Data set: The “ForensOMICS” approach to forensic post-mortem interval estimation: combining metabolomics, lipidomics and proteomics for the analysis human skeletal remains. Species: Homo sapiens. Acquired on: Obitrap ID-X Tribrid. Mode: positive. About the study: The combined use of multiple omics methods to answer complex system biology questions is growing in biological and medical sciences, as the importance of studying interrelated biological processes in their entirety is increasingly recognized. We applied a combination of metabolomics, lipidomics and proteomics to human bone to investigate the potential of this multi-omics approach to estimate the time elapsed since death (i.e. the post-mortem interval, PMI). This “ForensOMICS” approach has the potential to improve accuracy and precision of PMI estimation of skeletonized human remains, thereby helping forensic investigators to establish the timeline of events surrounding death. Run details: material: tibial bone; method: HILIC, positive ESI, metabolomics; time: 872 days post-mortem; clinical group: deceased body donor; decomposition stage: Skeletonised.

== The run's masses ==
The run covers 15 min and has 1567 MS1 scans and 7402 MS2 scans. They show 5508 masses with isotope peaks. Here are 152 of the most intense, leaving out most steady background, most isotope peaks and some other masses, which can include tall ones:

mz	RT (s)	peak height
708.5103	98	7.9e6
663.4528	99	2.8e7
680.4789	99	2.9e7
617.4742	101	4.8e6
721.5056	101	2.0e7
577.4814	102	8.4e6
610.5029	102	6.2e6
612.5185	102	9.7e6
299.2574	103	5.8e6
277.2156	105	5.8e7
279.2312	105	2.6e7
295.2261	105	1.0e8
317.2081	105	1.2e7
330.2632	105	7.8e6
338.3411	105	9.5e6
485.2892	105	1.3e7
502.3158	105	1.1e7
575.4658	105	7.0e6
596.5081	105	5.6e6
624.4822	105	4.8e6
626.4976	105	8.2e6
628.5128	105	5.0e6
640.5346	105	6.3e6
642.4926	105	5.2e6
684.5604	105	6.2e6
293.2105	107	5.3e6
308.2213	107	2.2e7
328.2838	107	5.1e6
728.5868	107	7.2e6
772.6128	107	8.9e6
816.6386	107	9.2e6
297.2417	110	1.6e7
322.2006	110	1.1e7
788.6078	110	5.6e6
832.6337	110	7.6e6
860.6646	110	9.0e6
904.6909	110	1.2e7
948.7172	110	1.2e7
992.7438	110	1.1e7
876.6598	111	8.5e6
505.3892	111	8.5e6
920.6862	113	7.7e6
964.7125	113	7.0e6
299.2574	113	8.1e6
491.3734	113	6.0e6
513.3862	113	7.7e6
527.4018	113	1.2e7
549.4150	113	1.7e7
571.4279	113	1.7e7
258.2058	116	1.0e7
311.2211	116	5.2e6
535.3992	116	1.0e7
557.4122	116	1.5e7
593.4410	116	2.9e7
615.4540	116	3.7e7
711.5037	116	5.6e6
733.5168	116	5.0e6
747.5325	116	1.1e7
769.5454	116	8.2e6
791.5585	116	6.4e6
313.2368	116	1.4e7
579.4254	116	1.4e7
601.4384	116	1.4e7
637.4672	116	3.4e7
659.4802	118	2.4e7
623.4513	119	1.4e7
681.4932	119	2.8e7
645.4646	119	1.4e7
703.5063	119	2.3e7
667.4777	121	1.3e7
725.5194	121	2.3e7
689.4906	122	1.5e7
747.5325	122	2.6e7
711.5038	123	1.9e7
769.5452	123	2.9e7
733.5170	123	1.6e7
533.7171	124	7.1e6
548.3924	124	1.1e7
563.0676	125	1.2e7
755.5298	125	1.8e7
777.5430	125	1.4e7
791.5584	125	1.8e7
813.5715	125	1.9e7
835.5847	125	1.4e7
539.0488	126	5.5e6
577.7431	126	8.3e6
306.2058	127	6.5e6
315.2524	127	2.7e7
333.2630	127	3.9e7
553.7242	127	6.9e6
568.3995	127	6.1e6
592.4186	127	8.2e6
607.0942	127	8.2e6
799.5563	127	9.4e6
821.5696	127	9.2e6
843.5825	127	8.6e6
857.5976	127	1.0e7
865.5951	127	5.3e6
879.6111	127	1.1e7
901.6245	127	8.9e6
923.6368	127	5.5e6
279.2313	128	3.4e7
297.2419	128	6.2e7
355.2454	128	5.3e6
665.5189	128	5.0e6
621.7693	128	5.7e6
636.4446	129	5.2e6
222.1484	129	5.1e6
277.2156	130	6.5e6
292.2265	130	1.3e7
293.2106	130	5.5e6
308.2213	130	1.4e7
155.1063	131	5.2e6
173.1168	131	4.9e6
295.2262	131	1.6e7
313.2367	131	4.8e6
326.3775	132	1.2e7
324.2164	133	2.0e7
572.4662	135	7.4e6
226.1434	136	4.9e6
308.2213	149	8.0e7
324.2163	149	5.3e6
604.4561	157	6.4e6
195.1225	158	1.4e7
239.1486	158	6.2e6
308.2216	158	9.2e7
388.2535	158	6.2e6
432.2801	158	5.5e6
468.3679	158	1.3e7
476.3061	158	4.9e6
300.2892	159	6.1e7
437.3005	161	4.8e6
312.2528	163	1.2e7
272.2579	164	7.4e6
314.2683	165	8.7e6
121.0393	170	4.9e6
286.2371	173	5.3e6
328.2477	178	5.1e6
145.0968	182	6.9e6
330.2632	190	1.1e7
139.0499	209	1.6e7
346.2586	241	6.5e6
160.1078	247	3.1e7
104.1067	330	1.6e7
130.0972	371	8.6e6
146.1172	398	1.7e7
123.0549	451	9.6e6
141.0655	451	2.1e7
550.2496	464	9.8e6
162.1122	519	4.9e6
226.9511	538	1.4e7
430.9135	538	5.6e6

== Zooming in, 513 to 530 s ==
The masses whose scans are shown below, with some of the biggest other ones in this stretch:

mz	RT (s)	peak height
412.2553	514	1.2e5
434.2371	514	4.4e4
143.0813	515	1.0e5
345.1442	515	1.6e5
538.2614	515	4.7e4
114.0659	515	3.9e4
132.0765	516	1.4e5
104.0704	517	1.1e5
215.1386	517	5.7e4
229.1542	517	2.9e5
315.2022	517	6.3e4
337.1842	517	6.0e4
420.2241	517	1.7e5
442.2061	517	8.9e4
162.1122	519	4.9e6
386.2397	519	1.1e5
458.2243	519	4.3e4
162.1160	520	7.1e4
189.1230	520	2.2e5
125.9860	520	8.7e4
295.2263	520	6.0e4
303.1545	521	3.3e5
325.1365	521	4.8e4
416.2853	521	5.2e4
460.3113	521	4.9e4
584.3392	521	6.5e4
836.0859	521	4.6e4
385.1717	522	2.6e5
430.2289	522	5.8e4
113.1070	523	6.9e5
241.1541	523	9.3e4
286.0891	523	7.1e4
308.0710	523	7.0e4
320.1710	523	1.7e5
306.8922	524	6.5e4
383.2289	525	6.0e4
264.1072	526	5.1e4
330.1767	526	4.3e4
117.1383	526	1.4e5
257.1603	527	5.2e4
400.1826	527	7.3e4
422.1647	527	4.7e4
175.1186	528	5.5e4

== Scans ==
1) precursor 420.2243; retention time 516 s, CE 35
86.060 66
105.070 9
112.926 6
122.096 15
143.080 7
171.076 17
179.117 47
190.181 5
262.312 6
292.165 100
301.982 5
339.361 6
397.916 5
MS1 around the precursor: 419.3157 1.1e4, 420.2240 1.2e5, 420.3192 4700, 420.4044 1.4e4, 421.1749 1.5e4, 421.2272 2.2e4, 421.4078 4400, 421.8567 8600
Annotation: Unassigned.

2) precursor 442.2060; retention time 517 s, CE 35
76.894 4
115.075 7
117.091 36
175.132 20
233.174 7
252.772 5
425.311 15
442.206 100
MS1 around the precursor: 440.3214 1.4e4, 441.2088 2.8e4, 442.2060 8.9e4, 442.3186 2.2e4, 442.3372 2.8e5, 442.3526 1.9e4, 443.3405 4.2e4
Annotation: Tentative composition C21H32NO9+. Estimated probability 0.77. The spectrum may be mixed.
Peak assignments: 442.206: C21H32NO9+ (precursor); 233.174: C12H25O4+; 175.132: C9H19O3+; 117.091: C6H13O2+; 115.075: C6H11O2+

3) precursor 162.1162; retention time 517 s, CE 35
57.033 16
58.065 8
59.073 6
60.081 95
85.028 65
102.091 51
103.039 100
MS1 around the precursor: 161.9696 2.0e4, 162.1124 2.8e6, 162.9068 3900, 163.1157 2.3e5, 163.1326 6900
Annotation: Not annotated.

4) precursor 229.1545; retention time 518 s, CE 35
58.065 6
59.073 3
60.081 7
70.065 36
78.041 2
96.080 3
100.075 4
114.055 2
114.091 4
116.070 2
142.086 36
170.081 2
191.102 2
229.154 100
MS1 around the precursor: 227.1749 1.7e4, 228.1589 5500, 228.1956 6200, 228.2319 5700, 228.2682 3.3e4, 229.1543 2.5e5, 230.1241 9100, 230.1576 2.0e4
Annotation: [M]+ of C11H21N2O3; best candidate, uncertain: Tmap, CC(C(=O)N1CCCC1C(=O)[O-])[N+](C)(C)C. Estimated probability 0.69. Likely class: Carboxylic acids and derivatives.
Peak assignments: 229.154: C11H21N2O3+ (precursor); 170.081: C8H12NO3+ (loss of C3H9N); 142.086: C7H12NO2+ (loss of C4H9NO); 116.070: C5H10NO2+ (loss of C6H11NO); 114.091: C6H12NO+ (loss of C5H9NO2); 114.055: C5H8NO2+ (loss of C6H13NO); 100.075: C5H10NO+ (loss of C6H11NO2); 96.080: C6H10N+ (loss of C5H11NO3); 70.065: C4H8N+ (loss of C7H13NO3); 60.081: C3H10N+ (loss of C8H11NO3); 58.065: C3H8N+ (loss of C8H13NO3)
Ranked candidates for C11H20N2O3 [M]+: Tmap, CC(C(=O)N1CCCC1C(=O)[O-])[N+](C)(C)C: 0.69; something else: 0.31

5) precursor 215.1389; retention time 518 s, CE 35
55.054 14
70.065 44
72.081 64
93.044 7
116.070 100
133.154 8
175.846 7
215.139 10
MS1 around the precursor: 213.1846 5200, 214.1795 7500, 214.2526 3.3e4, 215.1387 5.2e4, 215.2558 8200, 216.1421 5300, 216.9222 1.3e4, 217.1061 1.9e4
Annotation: [M+H]+ of C10H18N2O3; probably Valylproline, CC(C)C(N)C(=O)N1CCCC1C(=O)O or a near isomer. Estimated probability 0.76. Likely class: Carboxylic acids and derivatives.
Peak assignments: 215.139: C10H19N2O3+ (precursor); 116.070: C5H10NO2+ (loss of C5H9NO); 93.044: C5H5N2+; 72.081: C4H10N+ (loss of C6H9NO3); 70.065: C4H8N+ (loss of C6H11NO3); 55.054: C4H7+ (loss of C6H12N2O3)

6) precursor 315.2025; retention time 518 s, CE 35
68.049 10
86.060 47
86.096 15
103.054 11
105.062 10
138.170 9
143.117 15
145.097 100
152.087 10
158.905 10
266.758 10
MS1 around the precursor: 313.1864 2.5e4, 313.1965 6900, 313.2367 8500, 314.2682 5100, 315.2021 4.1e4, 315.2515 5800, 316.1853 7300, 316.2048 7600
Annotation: Ranked ion formulas (unconfirmed): C14H27N4O4+ 0.27.

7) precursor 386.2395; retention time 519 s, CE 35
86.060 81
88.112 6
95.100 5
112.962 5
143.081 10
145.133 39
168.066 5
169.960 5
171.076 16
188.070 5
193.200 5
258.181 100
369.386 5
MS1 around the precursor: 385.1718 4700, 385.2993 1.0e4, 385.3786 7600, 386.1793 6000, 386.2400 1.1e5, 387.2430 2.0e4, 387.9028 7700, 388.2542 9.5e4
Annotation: No confident match or formula.

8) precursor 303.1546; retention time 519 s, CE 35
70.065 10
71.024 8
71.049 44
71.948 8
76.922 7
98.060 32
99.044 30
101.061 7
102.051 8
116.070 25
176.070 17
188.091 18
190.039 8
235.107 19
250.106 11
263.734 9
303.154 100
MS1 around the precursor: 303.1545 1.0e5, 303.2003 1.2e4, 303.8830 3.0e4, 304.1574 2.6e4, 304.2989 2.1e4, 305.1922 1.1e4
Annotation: [M+H]+ of C13H22N2O6; best candidate, uncertain: Mycosporine glutaminol, COC1=C(NC(CO)CCC(N)=O)CC(O)(CO)CC1=O. Estimated probability 0.58. Likely class: Carboxylic acids and derivatives.
Peak assignments: 303.154: C13H23N2O6+ (precursor); 250.106: C13H16NO4+ (loss of 2 H2O + NH3); 235.107: C12H15N2O3+; 188.091: C8H14NO4+ (loss of C5H9NO2); 176.070: C10H10NO2+; 116.070: C5H10NO2+ (loss of C8H13NO4); 99.044: C5H7O2+; 98.060: C5H8NO+; 71.049: C4H7O+; 71.024: C2H3N2O+; 70.065: C4H8N+
Ranked candidates for C13H22N2O6 [M+H]+: Mycosporine glutaminol, COC1=C(NC(CO)CCC(N)=O)CC(O)(CO)CC1=O: 0.58; Mycosporine-ornithine, COC1=C(NCCCC(N)C(=O)O)CC(O)(CO)CC1=O: 0.07; something else: 0.35

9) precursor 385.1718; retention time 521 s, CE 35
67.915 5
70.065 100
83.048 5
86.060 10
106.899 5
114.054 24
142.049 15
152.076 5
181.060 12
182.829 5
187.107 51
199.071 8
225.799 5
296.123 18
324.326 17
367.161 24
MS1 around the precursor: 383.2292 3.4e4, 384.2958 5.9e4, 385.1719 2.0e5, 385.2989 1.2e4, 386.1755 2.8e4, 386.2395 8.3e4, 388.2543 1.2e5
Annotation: Precursor loses H2O to 367.161. Ranked ion formulas (unconfirmed): C16H25N4O7+ 0.19.

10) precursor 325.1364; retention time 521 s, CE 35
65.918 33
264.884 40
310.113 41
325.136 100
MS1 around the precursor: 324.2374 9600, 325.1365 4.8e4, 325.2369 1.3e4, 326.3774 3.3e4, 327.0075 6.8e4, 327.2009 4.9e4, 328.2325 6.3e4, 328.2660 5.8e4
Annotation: Appears at about the same time as scan 8, and the two masses fit one molecule, C13H22N2O6, as [M+H]+ there and [M+Na]+ here. The ion is then C13H22N2NaO6+.

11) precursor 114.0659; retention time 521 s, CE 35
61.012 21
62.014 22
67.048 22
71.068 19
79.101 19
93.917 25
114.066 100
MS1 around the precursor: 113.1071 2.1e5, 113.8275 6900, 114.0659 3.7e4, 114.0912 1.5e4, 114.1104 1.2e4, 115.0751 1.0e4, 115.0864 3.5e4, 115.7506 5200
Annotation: Tentative composition C4H8N3O+.

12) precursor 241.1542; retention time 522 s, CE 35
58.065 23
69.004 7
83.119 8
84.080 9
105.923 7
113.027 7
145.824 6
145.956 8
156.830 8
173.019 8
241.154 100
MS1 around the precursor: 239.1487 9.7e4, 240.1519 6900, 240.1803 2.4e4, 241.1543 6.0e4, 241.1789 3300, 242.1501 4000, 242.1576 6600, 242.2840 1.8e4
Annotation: Tentative composition C12H21N2O3+.

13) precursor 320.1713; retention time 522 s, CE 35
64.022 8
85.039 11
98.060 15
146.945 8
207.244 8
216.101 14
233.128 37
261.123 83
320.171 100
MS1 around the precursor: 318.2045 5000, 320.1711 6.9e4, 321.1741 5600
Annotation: [M+H]+ of C15H21N5O3; a weak lead is N=C(N)NCCCC1NC(=O)C(Cc2ccc(O)cc2)NC1=O or something close to it. Estimated probability 0.63.
Peak assignments: 320.171: C15H22N5O3+ (precursor); 261.123: C14H17N2O3+ (loss of CH5N3); 233.128: C13H17N2O2+ (loss of C2H5N3O); 216.101: C13H14NO2+ (loss of C2H8N4O); 98.060: C5H8NO+; 85.039: C3H5N2O+

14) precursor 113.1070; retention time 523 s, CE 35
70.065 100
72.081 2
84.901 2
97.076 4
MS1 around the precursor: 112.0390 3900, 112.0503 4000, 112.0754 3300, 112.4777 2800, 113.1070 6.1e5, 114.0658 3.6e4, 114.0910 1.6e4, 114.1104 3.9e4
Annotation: C6H13N2+; most likely C6H12N2 as [M+H]+. No structure assigned. Estimated probability 0.85.
Peak assignments: 97.076: C5H9N2+ (loss of CH4); 70.065: C4H8N+ (loss of C2H5N)
Ranked candidates for C6H12N2 [M+H]+: 2,4,5-trimethyl-2,3-dihydro-1H-imidazole, CC1=C(C)NC(C)N1: 0.17; 5,6-dimethyl-1,2,3,6-tetrahydropyrazine, CC1=NCCNC1C: 0.03; something else: 0.80

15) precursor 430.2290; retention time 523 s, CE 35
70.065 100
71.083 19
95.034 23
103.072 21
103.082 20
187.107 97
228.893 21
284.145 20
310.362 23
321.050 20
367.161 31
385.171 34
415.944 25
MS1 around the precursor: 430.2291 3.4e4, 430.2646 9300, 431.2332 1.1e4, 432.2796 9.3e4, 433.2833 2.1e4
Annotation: Precursor loses C2H7N to 385.171.

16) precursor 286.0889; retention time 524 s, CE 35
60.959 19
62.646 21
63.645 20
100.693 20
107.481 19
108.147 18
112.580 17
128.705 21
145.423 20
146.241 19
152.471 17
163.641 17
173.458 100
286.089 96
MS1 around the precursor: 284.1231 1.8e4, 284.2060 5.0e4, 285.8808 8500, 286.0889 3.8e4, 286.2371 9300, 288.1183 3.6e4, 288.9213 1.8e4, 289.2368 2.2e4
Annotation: Tentative composition C10H17NNaO7+. This ion alone may not settle the call. Much of the strong signal is not assigned to this ion.

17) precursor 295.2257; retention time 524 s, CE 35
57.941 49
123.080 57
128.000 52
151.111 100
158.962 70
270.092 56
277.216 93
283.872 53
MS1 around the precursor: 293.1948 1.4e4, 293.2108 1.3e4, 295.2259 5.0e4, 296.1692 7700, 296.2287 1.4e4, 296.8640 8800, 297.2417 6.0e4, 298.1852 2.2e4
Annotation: Ion formula C18H31O3+; adduct and structure open. This scan alone may not settle the call. Much of the strong signal is not assigned to this ion.

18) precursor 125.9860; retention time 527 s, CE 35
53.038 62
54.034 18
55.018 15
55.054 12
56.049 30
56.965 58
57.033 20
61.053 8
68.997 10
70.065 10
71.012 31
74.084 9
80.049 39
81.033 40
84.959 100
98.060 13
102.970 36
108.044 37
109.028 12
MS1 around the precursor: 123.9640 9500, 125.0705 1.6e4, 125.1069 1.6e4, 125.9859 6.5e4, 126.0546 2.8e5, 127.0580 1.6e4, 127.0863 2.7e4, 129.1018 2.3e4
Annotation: No annotation. The spectrum may be mixed.

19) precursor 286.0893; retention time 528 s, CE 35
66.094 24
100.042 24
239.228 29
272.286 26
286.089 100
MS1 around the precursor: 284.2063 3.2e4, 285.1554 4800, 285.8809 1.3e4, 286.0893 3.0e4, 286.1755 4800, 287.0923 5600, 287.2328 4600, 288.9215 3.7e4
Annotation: Tentative composition C10H17NNaO7+. This ion alone may not settle the call. Much of the strong signal is not assigned to this ion.

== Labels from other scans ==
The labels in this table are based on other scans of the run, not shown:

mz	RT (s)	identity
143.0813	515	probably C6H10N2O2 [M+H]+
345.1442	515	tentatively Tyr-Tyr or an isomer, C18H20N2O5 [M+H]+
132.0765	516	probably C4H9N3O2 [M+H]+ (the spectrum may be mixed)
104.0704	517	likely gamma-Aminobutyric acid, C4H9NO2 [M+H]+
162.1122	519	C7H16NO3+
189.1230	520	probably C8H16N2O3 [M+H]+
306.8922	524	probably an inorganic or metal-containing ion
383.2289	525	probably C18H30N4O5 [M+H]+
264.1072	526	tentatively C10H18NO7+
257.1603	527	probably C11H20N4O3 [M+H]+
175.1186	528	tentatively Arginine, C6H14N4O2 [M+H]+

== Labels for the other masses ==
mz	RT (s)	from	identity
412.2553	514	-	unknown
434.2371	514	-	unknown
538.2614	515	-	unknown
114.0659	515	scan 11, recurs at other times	tentatively C4H8N3O+ (perhaps background, or a peak's tail)
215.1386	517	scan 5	likely Valylproline or an isomer, C10H18N2O3 [M+H]+
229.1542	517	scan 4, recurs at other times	tentatively Tmap, C11H21N2O3 [M]+ (perhaps background, or a peak's tail)
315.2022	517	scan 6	unknown
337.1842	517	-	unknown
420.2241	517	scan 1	unknown
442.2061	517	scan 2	tentatively C21H32NO9+ (the spectrum may be mixed)
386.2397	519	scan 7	unknown
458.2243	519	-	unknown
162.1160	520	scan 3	unknown
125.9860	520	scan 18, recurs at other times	unknown (perhaps background, or a peak's tail)
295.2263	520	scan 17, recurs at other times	probably C18H31O3+ (the spectrum may be mixed) (perhaps background, or a peak's tail)
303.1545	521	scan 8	tentatively Mycosporine glutaminol, C13H22N2O6 [M+H]+
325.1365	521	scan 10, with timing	probably [M+Na]+ of the molecule that gives 303.1545 (tentatively Mycosporine glutaminol)
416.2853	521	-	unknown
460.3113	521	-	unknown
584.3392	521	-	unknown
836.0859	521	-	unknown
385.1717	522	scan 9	unknown
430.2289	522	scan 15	unknown
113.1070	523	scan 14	probably C6H12N2 [M+H]+
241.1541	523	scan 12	tentatively C12H21N2O3+
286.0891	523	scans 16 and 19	tentatively C10H17NNaO7+ (the spectrum may be mixed)
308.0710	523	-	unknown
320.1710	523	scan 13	tentatively N=C(N)NCCCC1NC(=O)C(Cc2ccc(O)cc2)NC1=O or an isomer, C15H21N5O3 [M+H]+
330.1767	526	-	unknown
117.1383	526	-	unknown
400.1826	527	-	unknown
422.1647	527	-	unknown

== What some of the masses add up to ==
- At 521 s, 2 masses probably come from one molecule, tentatively Mycosporine glutaminol (C13H22N2O6): 303.1545 [M+H]+ and 325.1365 [M+Na]+.